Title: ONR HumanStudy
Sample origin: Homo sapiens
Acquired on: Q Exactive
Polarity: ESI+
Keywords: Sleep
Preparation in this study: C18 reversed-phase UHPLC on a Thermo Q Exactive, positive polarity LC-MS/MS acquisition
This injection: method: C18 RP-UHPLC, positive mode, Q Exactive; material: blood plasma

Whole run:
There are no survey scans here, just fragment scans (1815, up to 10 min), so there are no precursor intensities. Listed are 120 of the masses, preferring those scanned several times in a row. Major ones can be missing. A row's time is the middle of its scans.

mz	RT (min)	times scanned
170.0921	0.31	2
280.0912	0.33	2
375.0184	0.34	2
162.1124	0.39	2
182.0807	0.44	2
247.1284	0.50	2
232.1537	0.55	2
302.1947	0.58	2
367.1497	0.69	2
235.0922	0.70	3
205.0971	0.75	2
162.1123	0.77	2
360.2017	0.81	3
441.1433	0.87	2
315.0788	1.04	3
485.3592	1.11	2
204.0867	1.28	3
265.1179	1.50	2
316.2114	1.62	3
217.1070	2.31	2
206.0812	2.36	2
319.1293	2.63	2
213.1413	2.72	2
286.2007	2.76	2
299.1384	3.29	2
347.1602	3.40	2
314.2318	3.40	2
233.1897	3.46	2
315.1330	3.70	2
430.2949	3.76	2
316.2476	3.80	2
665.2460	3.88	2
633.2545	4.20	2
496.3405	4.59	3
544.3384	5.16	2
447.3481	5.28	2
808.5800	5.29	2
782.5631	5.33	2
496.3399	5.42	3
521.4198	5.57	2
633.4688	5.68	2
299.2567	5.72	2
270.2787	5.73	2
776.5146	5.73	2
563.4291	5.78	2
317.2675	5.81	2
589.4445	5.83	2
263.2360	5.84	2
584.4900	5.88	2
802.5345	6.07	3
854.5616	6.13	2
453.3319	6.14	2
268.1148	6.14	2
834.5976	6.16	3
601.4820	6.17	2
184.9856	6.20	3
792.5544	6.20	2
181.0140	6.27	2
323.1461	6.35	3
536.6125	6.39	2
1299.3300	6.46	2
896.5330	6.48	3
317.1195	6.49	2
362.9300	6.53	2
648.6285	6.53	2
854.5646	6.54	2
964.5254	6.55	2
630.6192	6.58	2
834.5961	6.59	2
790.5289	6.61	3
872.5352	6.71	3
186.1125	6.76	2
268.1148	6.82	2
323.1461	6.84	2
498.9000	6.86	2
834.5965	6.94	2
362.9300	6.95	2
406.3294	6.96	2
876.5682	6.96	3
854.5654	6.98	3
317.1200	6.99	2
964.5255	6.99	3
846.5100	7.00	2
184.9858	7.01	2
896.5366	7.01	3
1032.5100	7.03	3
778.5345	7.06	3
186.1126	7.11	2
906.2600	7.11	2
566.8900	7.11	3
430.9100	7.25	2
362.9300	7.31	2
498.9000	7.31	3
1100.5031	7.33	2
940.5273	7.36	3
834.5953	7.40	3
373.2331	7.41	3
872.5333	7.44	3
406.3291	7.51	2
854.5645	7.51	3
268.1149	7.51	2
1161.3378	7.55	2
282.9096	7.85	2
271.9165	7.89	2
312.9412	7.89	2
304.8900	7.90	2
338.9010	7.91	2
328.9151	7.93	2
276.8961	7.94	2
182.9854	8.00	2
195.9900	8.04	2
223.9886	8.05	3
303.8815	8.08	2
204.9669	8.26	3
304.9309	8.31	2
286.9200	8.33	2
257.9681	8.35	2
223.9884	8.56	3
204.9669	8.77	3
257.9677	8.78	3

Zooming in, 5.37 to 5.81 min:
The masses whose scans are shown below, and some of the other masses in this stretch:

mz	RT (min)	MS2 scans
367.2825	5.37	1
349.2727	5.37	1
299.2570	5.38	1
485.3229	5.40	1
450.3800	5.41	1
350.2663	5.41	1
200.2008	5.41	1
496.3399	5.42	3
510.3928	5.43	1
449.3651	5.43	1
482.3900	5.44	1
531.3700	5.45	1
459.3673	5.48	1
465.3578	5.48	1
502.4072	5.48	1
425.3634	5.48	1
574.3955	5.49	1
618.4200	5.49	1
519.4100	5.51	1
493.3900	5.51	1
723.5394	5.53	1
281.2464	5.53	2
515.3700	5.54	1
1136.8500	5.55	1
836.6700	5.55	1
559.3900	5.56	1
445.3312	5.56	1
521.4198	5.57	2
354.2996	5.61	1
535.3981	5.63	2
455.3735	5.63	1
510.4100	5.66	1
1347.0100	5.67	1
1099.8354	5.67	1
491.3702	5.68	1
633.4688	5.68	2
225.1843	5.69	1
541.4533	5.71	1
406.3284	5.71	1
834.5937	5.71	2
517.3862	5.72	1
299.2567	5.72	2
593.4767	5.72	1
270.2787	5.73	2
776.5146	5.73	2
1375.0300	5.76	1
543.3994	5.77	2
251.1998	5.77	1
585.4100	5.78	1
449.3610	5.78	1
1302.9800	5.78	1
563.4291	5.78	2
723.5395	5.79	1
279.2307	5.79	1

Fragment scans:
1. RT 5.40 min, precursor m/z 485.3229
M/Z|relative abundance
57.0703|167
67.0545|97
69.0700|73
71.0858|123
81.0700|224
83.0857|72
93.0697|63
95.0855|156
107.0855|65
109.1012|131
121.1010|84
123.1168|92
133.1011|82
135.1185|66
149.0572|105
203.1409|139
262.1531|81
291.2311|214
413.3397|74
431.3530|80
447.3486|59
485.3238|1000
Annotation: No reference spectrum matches. Formula: undetermined. Small ions: 133.1011 C10H13+, 123.1168 C9H15+, 121.1010 C9H13+, 109.1012 C8H13+, 107.0855 C8H11+, 95.0855 C7H11+, 93.0697 C7H9+, 83.0857 C6H11+, 81.0700 C6H9+, 71.0858 C5H11+, 69.0700 C5H9+, 67.0545 C5H7+, 57.0703 C4H9+.

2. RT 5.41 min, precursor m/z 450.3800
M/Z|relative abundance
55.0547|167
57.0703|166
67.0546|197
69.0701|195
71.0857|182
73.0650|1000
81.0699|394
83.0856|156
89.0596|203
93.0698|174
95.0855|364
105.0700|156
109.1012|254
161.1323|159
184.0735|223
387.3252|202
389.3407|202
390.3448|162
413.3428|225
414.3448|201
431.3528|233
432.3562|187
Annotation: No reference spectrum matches. Candidate ion formulas, none certain: C24H52NO6+ 0.17. Small ions: 161.1323 C12H17+, 109.1012 C8H13+, 105.0700 C8H9+, 95.0855 C7H11+, 93.0698 C7H9+, 89.0596 C4H9O2+, 83.0856 C6H11+, 81.0699 C6H9+, 73.0650 C4H9O+, 71.0857 C5H11+, 69.0701 C5H9+, 67.0546 C5H7+, 57.0703 C4H9+, 55.0547 C4H7+. Possible markers: 89.0596 (polyethylene glycol unit).

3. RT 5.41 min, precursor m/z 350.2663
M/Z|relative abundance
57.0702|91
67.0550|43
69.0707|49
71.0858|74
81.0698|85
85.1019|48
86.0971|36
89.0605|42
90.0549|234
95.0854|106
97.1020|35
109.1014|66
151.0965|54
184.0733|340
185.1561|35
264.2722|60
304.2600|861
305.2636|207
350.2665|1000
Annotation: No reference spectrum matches. Formula: undetermined. Losses from the precursor: CH2O2 to 304.2600. Small ions: 109.1014 C8H13+, 95.0854 C7H11+, 90.0549 C3H8NO2+, 85.1019 C6H13+, 81.0698 C6H9+, 71.0858 C5H11+, 69.0707 C5H9+, 57.0702 C4H9+.

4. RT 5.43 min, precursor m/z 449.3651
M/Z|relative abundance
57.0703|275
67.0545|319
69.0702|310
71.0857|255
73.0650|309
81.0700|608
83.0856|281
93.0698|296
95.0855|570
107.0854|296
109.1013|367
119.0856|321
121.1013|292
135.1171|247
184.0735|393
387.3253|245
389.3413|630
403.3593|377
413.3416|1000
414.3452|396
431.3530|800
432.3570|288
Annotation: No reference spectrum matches. Formula: undetermined. Losses from the precursor: H2O to 431.3530, CH2O2 to 403.3593. Small ions: 135.1171 C10H15+, 121.1013 C9H13+, 119.0856 C9H11+, 109.1013 C8H13+, 107.0854 C8H11+, 95.0855 C7H11+, 93.0698 C7H9+, 83.0856 C6H11+, 81.0700 C6H9+, 73.0650 C4H9O+, 71.0857 C5H11+, 69.0702 C5H9+, 67.0545 C5H7+, 57.0703 C4H9+.

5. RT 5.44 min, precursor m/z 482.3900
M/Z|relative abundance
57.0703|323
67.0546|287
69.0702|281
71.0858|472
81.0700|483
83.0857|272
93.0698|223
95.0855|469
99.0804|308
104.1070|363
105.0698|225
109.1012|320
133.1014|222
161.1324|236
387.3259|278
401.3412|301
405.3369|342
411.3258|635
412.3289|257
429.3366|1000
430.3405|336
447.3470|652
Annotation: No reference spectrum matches. Formula: undetermined. Small ions: 161.1324 C12H17+, 133.1014 C10H13+, 109.1012 C8H13+, 105.0698 C8H9+, 104.1070 C5H14NO+, 95.0855 C7H11+, 93.0698 C7H9+, 83.0857 C6H11+, 81.0700 C6H9+, 71.0858 C5H11+, 69.0702 C5H9+, 67.0546 C5H7+, 57.0703 C4H9+. Possible markers: 104.1070 (choline).

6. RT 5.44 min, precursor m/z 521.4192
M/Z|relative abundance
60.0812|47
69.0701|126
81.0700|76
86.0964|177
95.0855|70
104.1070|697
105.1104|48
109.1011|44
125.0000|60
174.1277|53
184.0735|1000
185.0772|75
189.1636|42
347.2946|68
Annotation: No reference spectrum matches. Formula: undetermined. Small ions: 174.1277 C12H16N+, 104.1070 C5H14NO+, 95.0855 C7H11+, 86.0964 C5H12N+, 81.0700 C6H9+, 69.0701 C5H9+. Possible markers: 104.1070 (choline).

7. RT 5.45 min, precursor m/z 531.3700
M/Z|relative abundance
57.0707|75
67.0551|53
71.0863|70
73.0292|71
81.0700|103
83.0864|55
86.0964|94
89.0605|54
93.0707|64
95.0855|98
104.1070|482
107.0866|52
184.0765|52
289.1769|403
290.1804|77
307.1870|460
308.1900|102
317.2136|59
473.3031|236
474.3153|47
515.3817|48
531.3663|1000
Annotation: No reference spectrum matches. Formula: undetermined. Small ions: 104.1070 C5H14NO+, 95.0855 C7H11+, 93.0707 C7H9+, 89.0605 C4H9O2+, 86.0964 C5H12N+, 83.0864 C6H11+, 81.0700 C6H9+, 73.0292 C3H5O2+, 71.0863 C5H11+, 67.0551 C5H7+, 57.0707 C4H9+. Possible markers: 104.1070 (choline), 86.0964 (leucine or isoleucine immonium).

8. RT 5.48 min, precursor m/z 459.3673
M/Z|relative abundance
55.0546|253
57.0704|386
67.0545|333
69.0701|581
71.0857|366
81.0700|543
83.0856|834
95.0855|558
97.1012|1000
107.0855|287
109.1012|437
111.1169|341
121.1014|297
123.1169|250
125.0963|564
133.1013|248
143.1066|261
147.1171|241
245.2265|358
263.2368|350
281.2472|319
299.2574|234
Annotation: Tentative composition C26H51O6+.
Peak formulas, by exact mass: 299.2574 C18H35O3+ loss of C8H16O3 | 281.2472 C18H33O2+ loss of C8H18O4 | 245.2265 C18H29+ | 147.1171 C11H15+ | 143.1066 C8H15O2+ | 133.1013 C10H13+ | 125.0963 C8H13O+ | 123.1169 C9H15+ | 121.1014 C9H13+ | 111.1169 C8H15+ | 109.1012 C8H13+ | 107.0855 C8H11+ | 97.1012 C7H13+ | 95.0855 C7H11+ | 83.0856 C6H11+ | 81.0700 C6H9+ | 71.0857 C5H11+ | 69.0701 C5H9+ | 67.0545 C5H7+ | 57.0704 C4H9+ | 55.0546 C4H7+

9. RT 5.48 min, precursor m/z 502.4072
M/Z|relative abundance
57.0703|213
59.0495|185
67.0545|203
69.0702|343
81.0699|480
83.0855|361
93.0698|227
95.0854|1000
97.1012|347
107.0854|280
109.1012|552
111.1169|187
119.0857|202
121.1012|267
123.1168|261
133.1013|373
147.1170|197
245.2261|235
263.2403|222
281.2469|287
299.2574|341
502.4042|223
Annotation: Ion C28H56NO6+, likely [M+NH4]+ of C28H52O6; structure open. This scan alone may not settle the call.
Peak formulas, by exact mass: 502.4042 C28H56NO6+ (precursor) | 299.2574 C18H35O3+ | 281.2469 C18H33O2+ | 245.2261 C18H29+ | 147.1170 C11H15+ | 133.1013 C10H13+ | 123.1168 C9H15+ | 121.1012 C9H13+ | 119.0857 C9H11+ | 111.1169 C8H15+ | 109.1012 C8H13+ | 107.0854 C8H11+ | 97.1012 C7H13+ | 95.0854 C7H11+ | 93.0698 C7H9+ | 83.0855 C6H11+ | 81.0699 C6H9+ | 69.0702 C5H9+ | 67.0545 C5H7+ | 59.0495 C3H7O+ | 57.0703 C4H9+

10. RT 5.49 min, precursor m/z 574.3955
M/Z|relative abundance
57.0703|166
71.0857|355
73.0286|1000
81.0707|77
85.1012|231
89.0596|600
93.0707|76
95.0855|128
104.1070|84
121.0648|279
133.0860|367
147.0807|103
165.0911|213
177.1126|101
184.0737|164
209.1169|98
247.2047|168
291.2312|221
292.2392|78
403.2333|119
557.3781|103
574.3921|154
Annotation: [M+NH4]+ of C30H52O9; a weak lead is CCCCCCCCCc1ccc(OCCOCCOCCOCCOCCOCCOCCC(=O)O)cc1 or something close to it.
Chance of each structure for C30H52O9 [M+NH4]+: CCCCCCCCCc1ccc(OCCOCCOCCOCCOCCOCCOCCC(=O)O)cc1 0.21 | CCCCCCCCCc1ccc(OCCOCCOCCOCCOCCOCCOCCOC=O)cc1 (in silico) 0.05 | not listed 0.74
Peak formulas, by exact mass: 574.3921 C30H56NO9+ (precursor) | 403.2333 C20H35O8+ loss of C10H21NO | 291.2312 C19H31O2+ | 247.2047 C17H27O+ | 209.1169 C12H17O3+ | 177.1126 C8H17O4+ | 165.0911 C10H13O2+ | 147.0807 C10H11O+ | 133.0860 C6H13O3+ | 121.0648 C8H9O+ | 95.0855 C7H11+ | 93.0707 C7H9+ | 89.0596 C4H9O2+ | 85.1012 C6H13+ | 81.0707 C6H9+ | 73.0286 C3H5O2+ | 71.0857 C5H11+ | 57.0703 C4H9+

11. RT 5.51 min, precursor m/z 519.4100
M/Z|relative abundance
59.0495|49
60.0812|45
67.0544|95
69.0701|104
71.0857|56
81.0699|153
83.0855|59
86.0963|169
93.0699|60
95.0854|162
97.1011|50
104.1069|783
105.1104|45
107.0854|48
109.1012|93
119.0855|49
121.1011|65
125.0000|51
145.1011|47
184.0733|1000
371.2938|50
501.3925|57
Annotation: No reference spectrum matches. Formula: undetermined. Small ions: 121.1011 C9H13+, 109.1012 C8H13+, 104.1069 C5H14NO+, 95.0854 C7H11+, 93.0699 C7H9+, 86.0963 C5H12N+, 83.0855 C6H11+, 81.0699 C6H9+, 71.0857 C5H11+, 69.0701 C5H9+, 67.0544 C5H7+. Possible markers: 104.1069 (choline).

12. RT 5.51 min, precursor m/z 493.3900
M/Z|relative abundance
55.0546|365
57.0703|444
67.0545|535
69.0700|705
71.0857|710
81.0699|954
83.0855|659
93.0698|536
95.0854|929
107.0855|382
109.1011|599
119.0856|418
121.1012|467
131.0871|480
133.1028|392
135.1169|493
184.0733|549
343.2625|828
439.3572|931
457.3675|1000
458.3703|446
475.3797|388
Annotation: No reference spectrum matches. Formula: undetermined. Losses from the precursor: H2O to 475.3797, 2 H2O to 457.3675, 3 H2O to 439.3572. Small ions: 135.1169 C10H15+, 121.1012 C9H13+, 119.0856 C9H11+, 109.1011 C8H13+, 107.0855 C8H11+, 95.0854 C7H11+, 93.0698 C7H9+, 83.0855 C6H11+, 81.0699 C6H9+, 71.0857 C5H11+, 69.0700 C5H9+, 67.0545 C5H7+, 57.0703 C4H9+, 55.0546 C4H7+.

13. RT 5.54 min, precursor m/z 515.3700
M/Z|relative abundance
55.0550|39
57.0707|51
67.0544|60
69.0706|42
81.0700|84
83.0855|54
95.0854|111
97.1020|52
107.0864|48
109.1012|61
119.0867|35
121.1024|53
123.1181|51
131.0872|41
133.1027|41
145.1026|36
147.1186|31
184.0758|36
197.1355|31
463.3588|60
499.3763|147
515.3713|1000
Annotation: Tentative composition C32H51O5+.
Peak formulas, by exact mass: 515.3713 C32H51O5+ (precursor) | 109.1012 C8H13+ | 107.0864 C8H11+ | 97.1020 C7H13+ | 95.0854 C7H11+ | 83.0855 C6H11+ | 81.0700 C6H9+ | 69.0706 C5H9+ | 67.0544 C5H7+ | 57.0707 C4H9+ | 55.0550 C4H7+

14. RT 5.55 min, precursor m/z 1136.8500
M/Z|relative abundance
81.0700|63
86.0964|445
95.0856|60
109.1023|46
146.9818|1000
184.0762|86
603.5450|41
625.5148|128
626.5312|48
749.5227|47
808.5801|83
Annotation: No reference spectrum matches. Formula: undetermined. Small ions: 95.0856 C7H11+, 86.0964 C5H12N+, 81.0700 C6H9+.

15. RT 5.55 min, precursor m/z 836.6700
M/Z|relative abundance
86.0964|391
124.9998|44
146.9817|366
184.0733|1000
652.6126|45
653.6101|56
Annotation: The ion is C47H93N2NaO6P+. Likely class: Sphingolipids. The selected precursor is its M+1 isotope peak.

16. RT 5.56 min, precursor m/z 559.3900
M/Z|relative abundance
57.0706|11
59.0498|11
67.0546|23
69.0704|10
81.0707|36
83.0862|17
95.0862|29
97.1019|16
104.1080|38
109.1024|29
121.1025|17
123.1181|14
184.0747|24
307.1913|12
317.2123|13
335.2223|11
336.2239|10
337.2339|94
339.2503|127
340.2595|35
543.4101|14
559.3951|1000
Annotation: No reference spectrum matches. Formula: undetermined. Small ions: 97.1019 C7H13+, 95.0862 C7H11+, 83.0862 C6H11+, 81.0707 C6H9+, 69.0704 C5H9+, 67.0546 C5H7+, 59.0498 C3H7O+, 57.0706 C4H9+.

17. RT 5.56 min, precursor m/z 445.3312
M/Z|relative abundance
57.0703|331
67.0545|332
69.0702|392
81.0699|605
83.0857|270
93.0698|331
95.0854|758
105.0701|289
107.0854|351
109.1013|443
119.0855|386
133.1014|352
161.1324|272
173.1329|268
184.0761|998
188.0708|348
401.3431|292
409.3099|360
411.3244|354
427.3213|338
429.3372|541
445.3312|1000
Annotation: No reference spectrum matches. Formula: undetermined. Losses from the precursor: H2O to 427.3213, 2 H2O to 409.3099, CO2 to 401.3431. Small ions: 173.1329 C13H17+, 161.1324 C12H17+, 133.1014 C10H13+, 119.0855 C9H11+, 109.1013 C8H13+, 107.0854 C8H11+, 105.0701 C8H9+, 95.0854 C7H11+, 93.0698 C7H9+, 83.0857 C6H11+, 81.0699 C6H9+, 69.0702 C5H9+, 67.0545 C5H7+, 57.0703 C4H9+.

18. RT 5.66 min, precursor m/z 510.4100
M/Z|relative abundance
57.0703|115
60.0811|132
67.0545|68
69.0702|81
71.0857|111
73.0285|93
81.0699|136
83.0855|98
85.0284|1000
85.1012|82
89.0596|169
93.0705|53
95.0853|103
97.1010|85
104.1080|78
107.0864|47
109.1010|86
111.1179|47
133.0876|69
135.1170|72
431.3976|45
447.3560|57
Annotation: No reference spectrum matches. Formula: undetermined. Small ions: 135.1170 C10H15+, 109.1010 C8H13+, 97.1010 C7H13+, 95.0853 C7H11+, 93.0705 C7H9+, 89.0596 C4H9O2+, 85.1012 C6H13+, 85.0284 C4H5O2+, 83.0855 C6H11+, 81.0699 C6H9+, 73.0285 C3H5O2+, 71.0857 C5H11+, 69.0702 C5H9+, 67.0545 C5H7+, 60.0811 C3H10N+, 57.0703 C4H9+. Possible markers: 89.0596 (polyethylene glycol unit), 85.0284 (the acylcarnitine marker).

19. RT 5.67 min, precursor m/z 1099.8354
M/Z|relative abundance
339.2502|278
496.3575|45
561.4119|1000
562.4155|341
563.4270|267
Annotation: Tentative composition C64H116NaO12+. This ion alone may not settle the call. Much of the strong signal is not assigned to this ion.

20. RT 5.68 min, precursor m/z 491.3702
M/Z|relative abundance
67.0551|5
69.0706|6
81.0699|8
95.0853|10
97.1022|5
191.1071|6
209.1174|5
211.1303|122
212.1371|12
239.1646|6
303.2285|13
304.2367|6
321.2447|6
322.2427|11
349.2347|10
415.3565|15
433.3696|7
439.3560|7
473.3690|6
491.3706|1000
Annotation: Tentative composition C30H51O5+. This scan alone may not settle the call.

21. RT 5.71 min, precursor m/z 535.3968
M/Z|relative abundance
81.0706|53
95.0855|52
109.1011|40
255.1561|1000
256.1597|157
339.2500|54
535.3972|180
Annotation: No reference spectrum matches. Formula: undetermined. Small ions: 95.0855 C7H11+, 81.0706 C6H9+.

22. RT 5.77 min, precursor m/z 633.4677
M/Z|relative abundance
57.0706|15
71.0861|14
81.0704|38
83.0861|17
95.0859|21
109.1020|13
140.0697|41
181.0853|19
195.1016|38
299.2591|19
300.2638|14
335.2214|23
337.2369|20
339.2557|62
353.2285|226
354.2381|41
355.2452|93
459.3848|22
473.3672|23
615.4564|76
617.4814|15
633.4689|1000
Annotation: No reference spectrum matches. Formula: undetermined. Losses from the precursor: H2O to 615.4564. Small ions: 109.1020 C8H13+, 95.0859 C7H11+, 83.0861 C6H11+, 81.0704 C6H9+, 71.0861 C5H11+, 57.0706 C4H9+.

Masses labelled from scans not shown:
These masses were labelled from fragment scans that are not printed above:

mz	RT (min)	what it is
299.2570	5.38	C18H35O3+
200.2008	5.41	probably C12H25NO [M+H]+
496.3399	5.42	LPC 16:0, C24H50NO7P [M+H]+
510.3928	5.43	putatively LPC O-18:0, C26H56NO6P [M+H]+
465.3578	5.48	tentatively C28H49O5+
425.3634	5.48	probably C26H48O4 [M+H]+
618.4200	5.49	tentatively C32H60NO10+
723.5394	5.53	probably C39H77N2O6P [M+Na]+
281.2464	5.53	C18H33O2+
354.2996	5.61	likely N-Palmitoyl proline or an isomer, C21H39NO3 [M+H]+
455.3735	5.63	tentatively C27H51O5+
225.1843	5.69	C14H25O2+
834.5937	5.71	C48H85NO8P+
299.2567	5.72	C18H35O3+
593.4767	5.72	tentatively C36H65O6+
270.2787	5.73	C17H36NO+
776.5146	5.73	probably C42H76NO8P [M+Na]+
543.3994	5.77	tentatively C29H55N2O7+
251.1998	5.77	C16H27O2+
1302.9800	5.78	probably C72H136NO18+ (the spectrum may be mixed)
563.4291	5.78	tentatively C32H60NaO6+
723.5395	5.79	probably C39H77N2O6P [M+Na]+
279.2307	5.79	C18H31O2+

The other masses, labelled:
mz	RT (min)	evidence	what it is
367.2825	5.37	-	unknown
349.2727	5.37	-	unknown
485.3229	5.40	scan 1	unknown
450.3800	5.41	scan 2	unknown
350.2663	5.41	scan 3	unknown
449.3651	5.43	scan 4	unknown
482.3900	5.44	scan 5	unknown
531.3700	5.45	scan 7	unknown
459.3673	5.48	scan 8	tentatively C26H51O6+
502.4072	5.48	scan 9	probably C28H52O6 [M+NH4]+
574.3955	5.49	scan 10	tentatively CCCCCCCCCc1ccc(OCCOCCOCCOCCOCCOCCOCCC(=O)O)cc1 or an isomer, C30H52O9 [M+NH4]+, usually a lab contaminant
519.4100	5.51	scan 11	unknown
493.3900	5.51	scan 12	unknown
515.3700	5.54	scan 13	tentatively C32H51O5+
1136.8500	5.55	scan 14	unknown
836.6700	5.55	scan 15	perhaps an isotope peak of C47H93N2NaO6P+
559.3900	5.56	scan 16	unknown
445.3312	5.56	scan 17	unknown
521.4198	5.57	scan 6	unknown
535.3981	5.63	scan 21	unknown
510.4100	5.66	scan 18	unknown
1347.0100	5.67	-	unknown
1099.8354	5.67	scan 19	tentatively C64H116NaO12+ (the spectrum may be mixed)
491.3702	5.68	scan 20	tentatively C30H51O5+
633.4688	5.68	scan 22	unknown
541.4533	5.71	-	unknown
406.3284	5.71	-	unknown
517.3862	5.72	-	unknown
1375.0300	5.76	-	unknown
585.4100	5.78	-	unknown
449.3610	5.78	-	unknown